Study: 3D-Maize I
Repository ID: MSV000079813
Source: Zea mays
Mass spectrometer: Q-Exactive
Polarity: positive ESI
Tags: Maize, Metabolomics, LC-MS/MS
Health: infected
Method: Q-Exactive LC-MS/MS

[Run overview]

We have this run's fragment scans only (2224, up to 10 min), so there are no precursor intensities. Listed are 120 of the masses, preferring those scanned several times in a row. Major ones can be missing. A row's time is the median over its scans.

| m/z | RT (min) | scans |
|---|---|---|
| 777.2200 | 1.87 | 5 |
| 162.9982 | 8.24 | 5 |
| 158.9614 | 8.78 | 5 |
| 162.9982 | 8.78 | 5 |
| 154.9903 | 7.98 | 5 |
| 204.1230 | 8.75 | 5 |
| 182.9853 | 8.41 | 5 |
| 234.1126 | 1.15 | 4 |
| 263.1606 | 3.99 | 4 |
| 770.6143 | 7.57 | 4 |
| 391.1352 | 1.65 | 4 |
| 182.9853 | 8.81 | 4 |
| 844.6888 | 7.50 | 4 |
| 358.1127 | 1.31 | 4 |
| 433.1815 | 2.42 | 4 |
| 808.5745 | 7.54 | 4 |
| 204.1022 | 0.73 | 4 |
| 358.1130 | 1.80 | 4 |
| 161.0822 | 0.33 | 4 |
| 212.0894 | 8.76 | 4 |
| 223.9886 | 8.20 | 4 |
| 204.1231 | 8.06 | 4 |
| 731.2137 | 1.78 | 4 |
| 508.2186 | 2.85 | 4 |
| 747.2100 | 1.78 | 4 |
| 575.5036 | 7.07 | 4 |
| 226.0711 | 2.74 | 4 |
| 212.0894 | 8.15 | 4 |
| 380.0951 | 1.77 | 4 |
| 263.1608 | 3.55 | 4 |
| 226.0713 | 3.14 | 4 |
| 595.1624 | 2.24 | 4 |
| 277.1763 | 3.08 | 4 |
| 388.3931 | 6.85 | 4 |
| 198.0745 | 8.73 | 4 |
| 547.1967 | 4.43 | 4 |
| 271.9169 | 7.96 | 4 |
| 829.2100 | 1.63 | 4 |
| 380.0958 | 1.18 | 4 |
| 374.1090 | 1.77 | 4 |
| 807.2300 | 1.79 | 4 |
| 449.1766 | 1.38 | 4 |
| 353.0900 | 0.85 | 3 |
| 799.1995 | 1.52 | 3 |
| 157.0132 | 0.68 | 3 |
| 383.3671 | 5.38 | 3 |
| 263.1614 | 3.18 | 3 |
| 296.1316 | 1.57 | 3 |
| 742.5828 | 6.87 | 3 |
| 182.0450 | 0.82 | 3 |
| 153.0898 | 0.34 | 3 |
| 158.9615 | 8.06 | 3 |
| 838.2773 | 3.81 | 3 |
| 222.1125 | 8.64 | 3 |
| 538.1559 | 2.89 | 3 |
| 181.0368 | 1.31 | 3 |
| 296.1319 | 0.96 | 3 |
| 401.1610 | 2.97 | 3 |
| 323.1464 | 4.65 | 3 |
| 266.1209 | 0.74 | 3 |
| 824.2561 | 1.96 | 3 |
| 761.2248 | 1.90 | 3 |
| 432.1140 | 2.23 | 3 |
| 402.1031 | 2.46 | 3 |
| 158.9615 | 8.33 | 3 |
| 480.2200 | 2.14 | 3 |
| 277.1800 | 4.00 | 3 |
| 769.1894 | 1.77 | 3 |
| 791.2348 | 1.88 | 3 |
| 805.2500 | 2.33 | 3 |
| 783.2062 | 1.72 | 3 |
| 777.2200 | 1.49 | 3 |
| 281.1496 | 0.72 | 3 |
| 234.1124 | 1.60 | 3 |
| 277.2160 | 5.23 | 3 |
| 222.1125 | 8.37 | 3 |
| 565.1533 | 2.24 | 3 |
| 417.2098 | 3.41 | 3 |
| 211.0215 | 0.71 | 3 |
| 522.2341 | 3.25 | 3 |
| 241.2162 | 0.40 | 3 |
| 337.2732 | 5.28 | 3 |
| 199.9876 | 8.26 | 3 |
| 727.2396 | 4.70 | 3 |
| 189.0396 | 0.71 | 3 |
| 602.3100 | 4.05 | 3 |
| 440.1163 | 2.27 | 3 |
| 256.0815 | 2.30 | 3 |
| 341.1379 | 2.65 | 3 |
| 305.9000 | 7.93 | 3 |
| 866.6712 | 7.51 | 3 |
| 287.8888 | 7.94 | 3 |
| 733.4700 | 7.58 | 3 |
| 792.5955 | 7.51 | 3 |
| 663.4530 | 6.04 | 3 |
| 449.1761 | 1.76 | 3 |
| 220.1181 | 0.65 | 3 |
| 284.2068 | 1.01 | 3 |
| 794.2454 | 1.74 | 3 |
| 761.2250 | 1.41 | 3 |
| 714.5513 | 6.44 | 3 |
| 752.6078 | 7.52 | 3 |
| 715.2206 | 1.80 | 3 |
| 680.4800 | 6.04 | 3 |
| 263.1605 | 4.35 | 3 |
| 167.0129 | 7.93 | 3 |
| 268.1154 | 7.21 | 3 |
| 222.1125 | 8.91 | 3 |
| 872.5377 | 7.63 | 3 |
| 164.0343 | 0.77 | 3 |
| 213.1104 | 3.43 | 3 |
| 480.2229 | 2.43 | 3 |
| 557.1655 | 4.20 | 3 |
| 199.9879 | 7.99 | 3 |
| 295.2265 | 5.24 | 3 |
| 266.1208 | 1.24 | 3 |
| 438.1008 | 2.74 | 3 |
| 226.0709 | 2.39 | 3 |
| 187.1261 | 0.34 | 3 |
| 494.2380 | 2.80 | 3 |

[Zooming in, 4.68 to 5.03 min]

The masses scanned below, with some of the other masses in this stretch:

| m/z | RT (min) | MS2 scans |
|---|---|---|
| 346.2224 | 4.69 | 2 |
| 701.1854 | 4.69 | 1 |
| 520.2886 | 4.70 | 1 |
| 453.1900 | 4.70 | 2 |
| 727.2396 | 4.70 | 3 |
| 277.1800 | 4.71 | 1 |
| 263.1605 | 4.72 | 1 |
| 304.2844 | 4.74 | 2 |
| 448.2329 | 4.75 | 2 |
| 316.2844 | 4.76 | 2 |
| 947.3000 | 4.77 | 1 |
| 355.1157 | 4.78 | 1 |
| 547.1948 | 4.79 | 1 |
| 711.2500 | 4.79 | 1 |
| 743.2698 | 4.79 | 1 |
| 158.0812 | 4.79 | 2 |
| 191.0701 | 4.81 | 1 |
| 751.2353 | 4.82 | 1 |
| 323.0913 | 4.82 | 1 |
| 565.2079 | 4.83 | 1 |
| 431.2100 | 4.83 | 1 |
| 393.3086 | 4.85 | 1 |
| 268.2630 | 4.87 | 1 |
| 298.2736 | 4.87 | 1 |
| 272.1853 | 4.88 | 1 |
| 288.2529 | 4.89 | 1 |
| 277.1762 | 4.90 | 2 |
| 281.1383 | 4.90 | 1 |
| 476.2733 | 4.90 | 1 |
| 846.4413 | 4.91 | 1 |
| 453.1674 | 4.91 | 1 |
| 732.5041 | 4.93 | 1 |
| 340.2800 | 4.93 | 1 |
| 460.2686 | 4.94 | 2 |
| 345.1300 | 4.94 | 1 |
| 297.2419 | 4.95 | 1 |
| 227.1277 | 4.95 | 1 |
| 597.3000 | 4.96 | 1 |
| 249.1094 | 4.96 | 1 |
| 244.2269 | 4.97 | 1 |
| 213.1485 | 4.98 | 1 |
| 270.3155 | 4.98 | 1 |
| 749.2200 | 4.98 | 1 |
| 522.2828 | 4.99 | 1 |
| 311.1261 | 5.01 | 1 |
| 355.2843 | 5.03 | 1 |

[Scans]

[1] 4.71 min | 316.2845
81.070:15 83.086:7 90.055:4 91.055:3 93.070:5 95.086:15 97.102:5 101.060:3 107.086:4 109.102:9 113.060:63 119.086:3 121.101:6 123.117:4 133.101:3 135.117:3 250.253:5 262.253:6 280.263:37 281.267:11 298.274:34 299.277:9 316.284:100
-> The ion is C18H38NO3+.
Peaks:
  81.070 = C6H9+
  83.086 = C6H11+
  90.055 = C3H8NO2+
  91.055 = C7H7+
  93.070 = C7H9+
  95.086 = C7H11+
  97.102 = C7H13+
  101.060 = C5H9O2+
  107.086 = C8H11+
  109.102 = C8H13+
  113.060 = C6H9O2+
  119.086 = C9H11+
  121.101 = C9H13+
  123.117 = C9H15+
  133.101 = C10H13+
  135.117 = C10H15+
  250.253 = C17H32N+
  262.253 = C18H32N+ (3 H2O lost)
  280.263 = C18H34NO+ (2 H2O lost)
  298.274 = C18H36NO2+ (H2O lost)
  316.284 = precursor

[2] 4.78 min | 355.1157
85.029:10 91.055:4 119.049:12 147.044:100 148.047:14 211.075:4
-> C20H19O6+; most likely C20H18O6 as [M+H]+. No structure assigned. Likely class: Cinnamic acids and derivatives.
Peaks:
  85.029 = C4H5O2+
  91.055 = C7H7+
  119.049 = C8H7O+
  147.044 = C9H7O2+
  211.075 = C14H11O2+ (C6H8O4 lost)

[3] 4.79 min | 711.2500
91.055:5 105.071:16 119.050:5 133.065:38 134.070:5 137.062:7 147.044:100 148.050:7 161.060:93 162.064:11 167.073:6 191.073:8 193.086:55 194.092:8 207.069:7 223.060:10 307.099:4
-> Tentative composition C33H43O17+.
Peaks:
  91.055 = C7H7+
  119.050 = C8H7O+
  133.065 = C9H9O+
  147.044 = C9H7O2+
  161.060 = C10H9O2+
  193.086 = C11H13O3+
  223.060 = C11H11O5+

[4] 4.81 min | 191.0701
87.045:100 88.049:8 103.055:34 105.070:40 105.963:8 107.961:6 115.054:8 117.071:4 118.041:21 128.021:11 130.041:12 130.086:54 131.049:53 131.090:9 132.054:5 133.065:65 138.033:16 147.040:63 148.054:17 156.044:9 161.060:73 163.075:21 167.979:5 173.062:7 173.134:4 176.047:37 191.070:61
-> The ion is C11H11O3+.
Peaks:
  87.045 = C4H7O2+ (C7H4O lost)
  103.055 = C8H7+ (C3H4O3 lost)
  105.070 = C8H9+ (C3H2O3 lost)
  115.054 = C9H7+ (C2H4O3 lost)
  118.041 = C8H6O+•
  130.041 = C9H6O+•
  131.049 = C9H7O+ (C2H4O2 lost)
  133.065 = C9H9O+ (C2H2O2 lost)
  161.060 = C10H9O2+ (CH2O lost)
  163.075 = C10H11O2+ (CO lost)
  176.047 = C10H8O3+•
  191.070 = precursor

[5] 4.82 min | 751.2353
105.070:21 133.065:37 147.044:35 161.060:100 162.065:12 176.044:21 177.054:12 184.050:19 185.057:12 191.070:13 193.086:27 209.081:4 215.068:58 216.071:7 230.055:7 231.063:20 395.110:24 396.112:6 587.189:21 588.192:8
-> C40H40NaO13+; most likely C40H40O13 as [M+Na]+. No structure assigned.
Peaks:
  105.070 = C8H9+
  133.065 = C9H9O+
  147.044 = C9H7O2+
  161.060 = C10H9O2+
  176.044 = C8H9NaO3+•
  177.054 = C10H9O3+
  184.050 = C10H9NaO2+•
  185.057 = C10H10NaO2+
  191.070 = C11H11O3+
  193.086 = C11H13O3+
  209.081 = C11H13O4+
  215.068 = C11H12NaO3+
  231.063 = C11H12NaO4+
  395.110 = C20H20NaO7+
  587.189 = C31H32NaO10+ (C9H8O3 lost)

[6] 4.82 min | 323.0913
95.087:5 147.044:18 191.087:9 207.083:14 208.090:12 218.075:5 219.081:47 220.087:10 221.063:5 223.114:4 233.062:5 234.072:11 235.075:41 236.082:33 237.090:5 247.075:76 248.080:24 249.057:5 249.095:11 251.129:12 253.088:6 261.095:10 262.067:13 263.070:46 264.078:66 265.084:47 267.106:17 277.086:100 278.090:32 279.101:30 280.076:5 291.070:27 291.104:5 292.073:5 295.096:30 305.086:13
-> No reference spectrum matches. No formula scored well. Neutral losses: CO to 295.096, CH2O2 to 277.086, C2H4O2 to 263.070.

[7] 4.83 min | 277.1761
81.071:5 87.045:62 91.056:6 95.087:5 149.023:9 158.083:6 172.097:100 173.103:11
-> Tentative composition C12H25N2O5+. A better scan would help confirm this.
Peaks:
  87.045 = C4H7O2+ (C8H18N2O3 lost)
  149.023 = C8H5O3+
  172.097 = C8H14NO3+ (C4H11NO2 lost)

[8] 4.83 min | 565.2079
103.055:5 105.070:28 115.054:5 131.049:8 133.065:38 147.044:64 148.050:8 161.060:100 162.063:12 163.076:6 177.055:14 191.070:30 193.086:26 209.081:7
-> Tentative composition C31H33O10+.
Candidates, with the chance of each:
  COc1cc(C(O)C(C)Oc2c(OC)cc(C=CCOC(=O)C=Cc3ccc(O)cc3)cc2OC)cc2c1OCO2 as [M+H]+ (in silico): 0.08
  COc1cc(C(O)C(COC(=O)C=Cc2ccc(O)cc2)Oc2c(OC)cc(C=CCO)cc2OC)cc(OC)c1O as [M+H-H2O]+ (in silico): 0.03
  something else: 0.89
Peaks:
  103.055 = C8H7+
  105.070 = C8H9+
  115.054 = C9H7+
  131.049 = C9H7O+
  133.065 = C9H9O+
  147.044 = C9H7O2+
  161.060 = C10H9O2+
  163.076 = C10H11O2+
  177.055 = C10H9O3+
  191.070 = C11H11O3+
  193.086 = C11H13O3+
  209.081 = C11H13O4+

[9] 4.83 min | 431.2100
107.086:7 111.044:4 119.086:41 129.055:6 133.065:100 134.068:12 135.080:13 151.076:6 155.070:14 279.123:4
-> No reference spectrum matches. Ranked ion formulas (unconfirmed): C21H35O7S+, score 0.34. Low-mass fragments fit 119.086 C9H11+, 107.086 C8H11+.

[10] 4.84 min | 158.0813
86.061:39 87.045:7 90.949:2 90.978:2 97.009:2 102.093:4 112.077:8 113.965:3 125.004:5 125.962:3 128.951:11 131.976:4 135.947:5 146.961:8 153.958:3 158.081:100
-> Reads as inorganic or metal-containing ion. A better scan would help confirm this.

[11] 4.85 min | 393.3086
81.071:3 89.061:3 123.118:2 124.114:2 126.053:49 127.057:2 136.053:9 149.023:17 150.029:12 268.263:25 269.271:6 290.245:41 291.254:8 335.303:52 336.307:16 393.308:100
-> Likely Myristamidopropyl betaine, CCCCCCCCCCCCCC(=O)NCCC[N+](C)(C)CC(=O)[O-] or a close isomer (C21H42N2O3, [M+Na]+).
Peaks:
  81.071 = C6H9+
  123.118 = C9H15+
  126.053 = C4H9NNaO2+
  136.053 = C8H8O2+•
  268.263 = C17H34NO+ (C4H8NNaO2 lost)
  290.245 = C17H33NNaO+ (C4H9NO2 lost)
  335.303 = C19H40N2NaO+ (C2H2O2 lost)
  393.308 = precursor

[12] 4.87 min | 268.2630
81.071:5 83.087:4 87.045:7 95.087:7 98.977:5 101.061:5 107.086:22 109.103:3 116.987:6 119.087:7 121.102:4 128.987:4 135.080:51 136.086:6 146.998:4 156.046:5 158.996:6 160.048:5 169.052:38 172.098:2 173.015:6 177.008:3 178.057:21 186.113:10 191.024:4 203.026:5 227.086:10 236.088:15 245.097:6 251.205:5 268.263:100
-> Tentative composition C17H34NO+. Possibly formed in the source.

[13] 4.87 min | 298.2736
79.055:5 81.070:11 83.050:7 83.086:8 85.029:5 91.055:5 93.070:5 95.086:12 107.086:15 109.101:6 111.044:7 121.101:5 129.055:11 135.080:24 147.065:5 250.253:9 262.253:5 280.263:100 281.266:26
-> The ion is C18H36NO2+.
Peaks:
  79.055 = C6H7+
  81.070 = C6H9+
  83.050 = C5H7O+
  83.086 = C6H11+
  85.029 = C4H5O2+
  91.055 = C7H7+
  93.070 = C7H9+
  95.086 = C7H11+
  107.086 = C8H11+
  109.101 = C8H13+ (C10H23NO2 lost)
  111.044 = C6H7O2+
  121.101 = C9H13+
  135.080 = C9H11O+
  250.253 = C17H32N+ (CH4O2 lost)
  262.253 = C18H32N+ (2 H2O lost)
  280.263 = C18H34NO+ (H2O lost)

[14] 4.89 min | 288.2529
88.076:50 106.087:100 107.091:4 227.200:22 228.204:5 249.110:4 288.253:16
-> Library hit: Lauryl diethanolamide; C16H33NO3; [M+H]+; CCCCCCCCCCCC(=O)N(CCO)CCO. Chain, branch and double-bond positions are not determined. Belongs to Lipids and lipid-like molecules / Fatty Acyls.
Peaks:
  88.076 = C4H10NO+
  106.087 = C4H12NO2+ (C12H22O lost)
  227.200 = C14H27O2+ (C2H7NO lost)
  288.253 = precursor

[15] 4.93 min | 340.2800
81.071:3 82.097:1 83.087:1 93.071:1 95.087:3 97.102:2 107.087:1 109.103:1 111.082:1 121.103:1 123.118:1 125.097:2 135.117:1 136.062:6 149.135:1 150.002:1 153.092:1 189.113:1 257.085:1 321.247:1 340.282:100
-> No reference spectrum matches. No formula scored well. Low-mass fragments fit 135.117 C10H15+.

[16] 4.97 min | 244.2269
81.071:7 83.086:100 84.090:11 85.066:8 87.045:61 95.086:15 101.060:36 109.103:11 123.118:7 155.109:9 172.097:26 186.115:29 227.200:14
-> The ion is C14H30NO2+.
Peaks:
  83.086 = C6H11+ (C8H19NO2 lost)
  87.045 = C4H7O2+ (C10H23N lost)
  95.086 = C7H11+
  101.060 = C5H9O2+ (C9H21N lost)
  227.200 = C14H27O2+ (NH3 lost)

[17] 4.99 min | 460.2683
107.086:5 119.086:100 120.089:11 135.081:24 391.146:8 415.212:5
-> C26H38NO6+; most likely C26H34O6 as [M+NH4]+. No structure assigned. A better scan would help confirm this.
Peaks:
  107.086 = C8H11+
  119.086 = C9H11+
  135.081 = C9H11O+
  415.212 = C24H31O6+ (C2H7N lost)

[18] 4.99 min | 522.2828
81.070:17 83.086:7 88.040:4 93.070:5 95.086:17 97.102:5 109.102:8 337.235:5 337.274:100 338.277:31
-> The ion is C24H45NO9P+. Likely class: Glycerophospholipids.
Peaks:
  81.070 = C6H9+
  83.086 = C6H11+
  88.040 = C3H6NO2+
  93.070 = C7H9+
  95.086 = C7H11+
  97.102 = C7H13+
  109.102 = C8H13+
  337.274 = C21H37O3+ (C3H8NO6P lost)

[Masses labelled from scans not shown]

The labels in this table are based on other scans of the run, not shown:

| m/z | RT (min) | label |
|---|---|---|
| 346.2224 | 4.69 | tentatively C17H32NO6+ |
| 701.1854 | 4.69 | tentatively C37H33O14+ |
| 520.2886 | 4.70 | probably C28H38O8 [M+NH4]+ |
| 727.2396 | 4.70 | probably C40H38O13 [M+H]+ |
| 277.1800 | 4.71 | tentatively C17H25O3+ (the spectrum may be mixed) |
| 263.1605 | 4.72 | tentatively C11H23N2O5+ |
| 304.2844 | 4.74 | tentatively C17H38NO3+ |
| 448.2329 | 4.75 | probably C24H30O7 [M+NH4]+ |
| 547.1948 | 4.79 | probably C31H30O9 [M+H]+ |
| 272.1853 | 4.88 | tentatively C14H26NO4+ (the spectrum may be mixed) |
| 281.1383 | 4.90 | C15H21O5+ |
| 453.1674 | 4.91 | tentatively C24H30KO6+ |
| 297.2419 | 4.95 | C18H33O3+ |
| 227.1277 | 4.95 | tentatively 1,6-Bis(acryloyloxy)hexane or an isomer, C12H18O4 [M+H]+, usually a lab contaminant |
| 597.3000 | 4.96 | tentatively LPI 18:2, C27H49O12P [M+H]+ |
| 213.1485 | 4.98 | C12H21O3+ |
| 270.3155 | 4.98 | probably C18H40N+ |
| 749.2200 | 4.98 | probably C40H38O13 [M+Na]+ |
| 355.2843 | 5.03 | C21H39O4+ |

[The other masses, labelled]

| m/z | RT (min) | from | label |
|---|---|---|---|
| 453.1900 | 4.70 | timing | probably [M+Na]+ of the molecule that gives 448.2329 (C24H30O7) |
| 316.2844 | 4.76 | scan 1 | C18H38NO3+ |
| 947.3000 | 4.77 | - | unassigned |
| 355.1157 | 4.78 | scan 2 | probably C20H18O6 [M+H]+ |
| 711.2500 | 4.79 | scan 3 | tentatively C33H43O17+ |
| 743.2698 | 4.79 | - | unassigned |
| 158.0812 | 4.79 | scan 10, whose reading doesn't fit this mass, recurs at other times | unassigned (perhaps background, or a peak's tail) |
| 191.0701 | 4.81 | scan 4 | C11H11O3+ |
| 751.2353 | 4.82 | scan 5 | probably C40H40O13 [M+Na]+ |
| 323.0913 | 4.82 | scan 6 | unassigned |
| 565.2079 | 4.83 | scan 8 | tentatively C31H33O10+ |
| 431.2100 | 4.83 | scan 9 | unassigned |
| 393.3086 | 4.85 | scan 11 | likely Myristamidopropyl betaine or an isomer, C21H42N2O3 [M+Na]+, usually a lab contaminant |
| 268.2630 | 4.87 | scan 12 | tentatively C17H34NO+ |
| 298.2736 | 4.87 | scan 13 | C18H36NO2+ |
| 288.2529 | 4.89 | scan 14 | putatively Lauryl diethanolamide or an isomer, C16H33NO3 [M+H]+, usually a lab contaminant |
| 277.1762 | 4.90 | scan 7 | tentatively C12H25N2O5+ |
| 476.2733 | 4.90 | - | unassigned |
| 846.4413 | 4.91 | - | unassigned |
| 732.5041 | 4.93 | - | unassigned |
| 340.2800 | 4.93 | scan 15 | unassigned |
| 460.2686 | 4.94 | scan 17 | probably C26H34O6 [M+NH4]+ |
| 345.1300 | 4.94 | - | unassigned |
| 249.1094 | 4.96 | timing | probably [M+Na]+ of the molecule that gives 227.1277 (tentatively 1,6-Bis(acryloyloxy)hexane or an isomer), usually a lab contaminant |
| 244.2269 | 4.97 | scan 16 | C14H30NO2+ |
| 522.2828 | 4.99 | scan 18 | C24H45NO9P+ |
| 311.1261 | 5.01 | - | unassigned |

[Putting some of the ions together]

- At 4.75 min, 2 masses probably come from one molecule, C24H30O7: 448.2329 [M+NH4]+ and 453.1900 [M+Na]+.
- At 4.95 min, 2 masses probably come from one molecule, tentatively 1,6-Bis(acryloyloxy)hexane or an isomer (C12H18O4), usually a lab contaminant: 227.1277 [M+H]+ and 249.1094 [M+Na]+.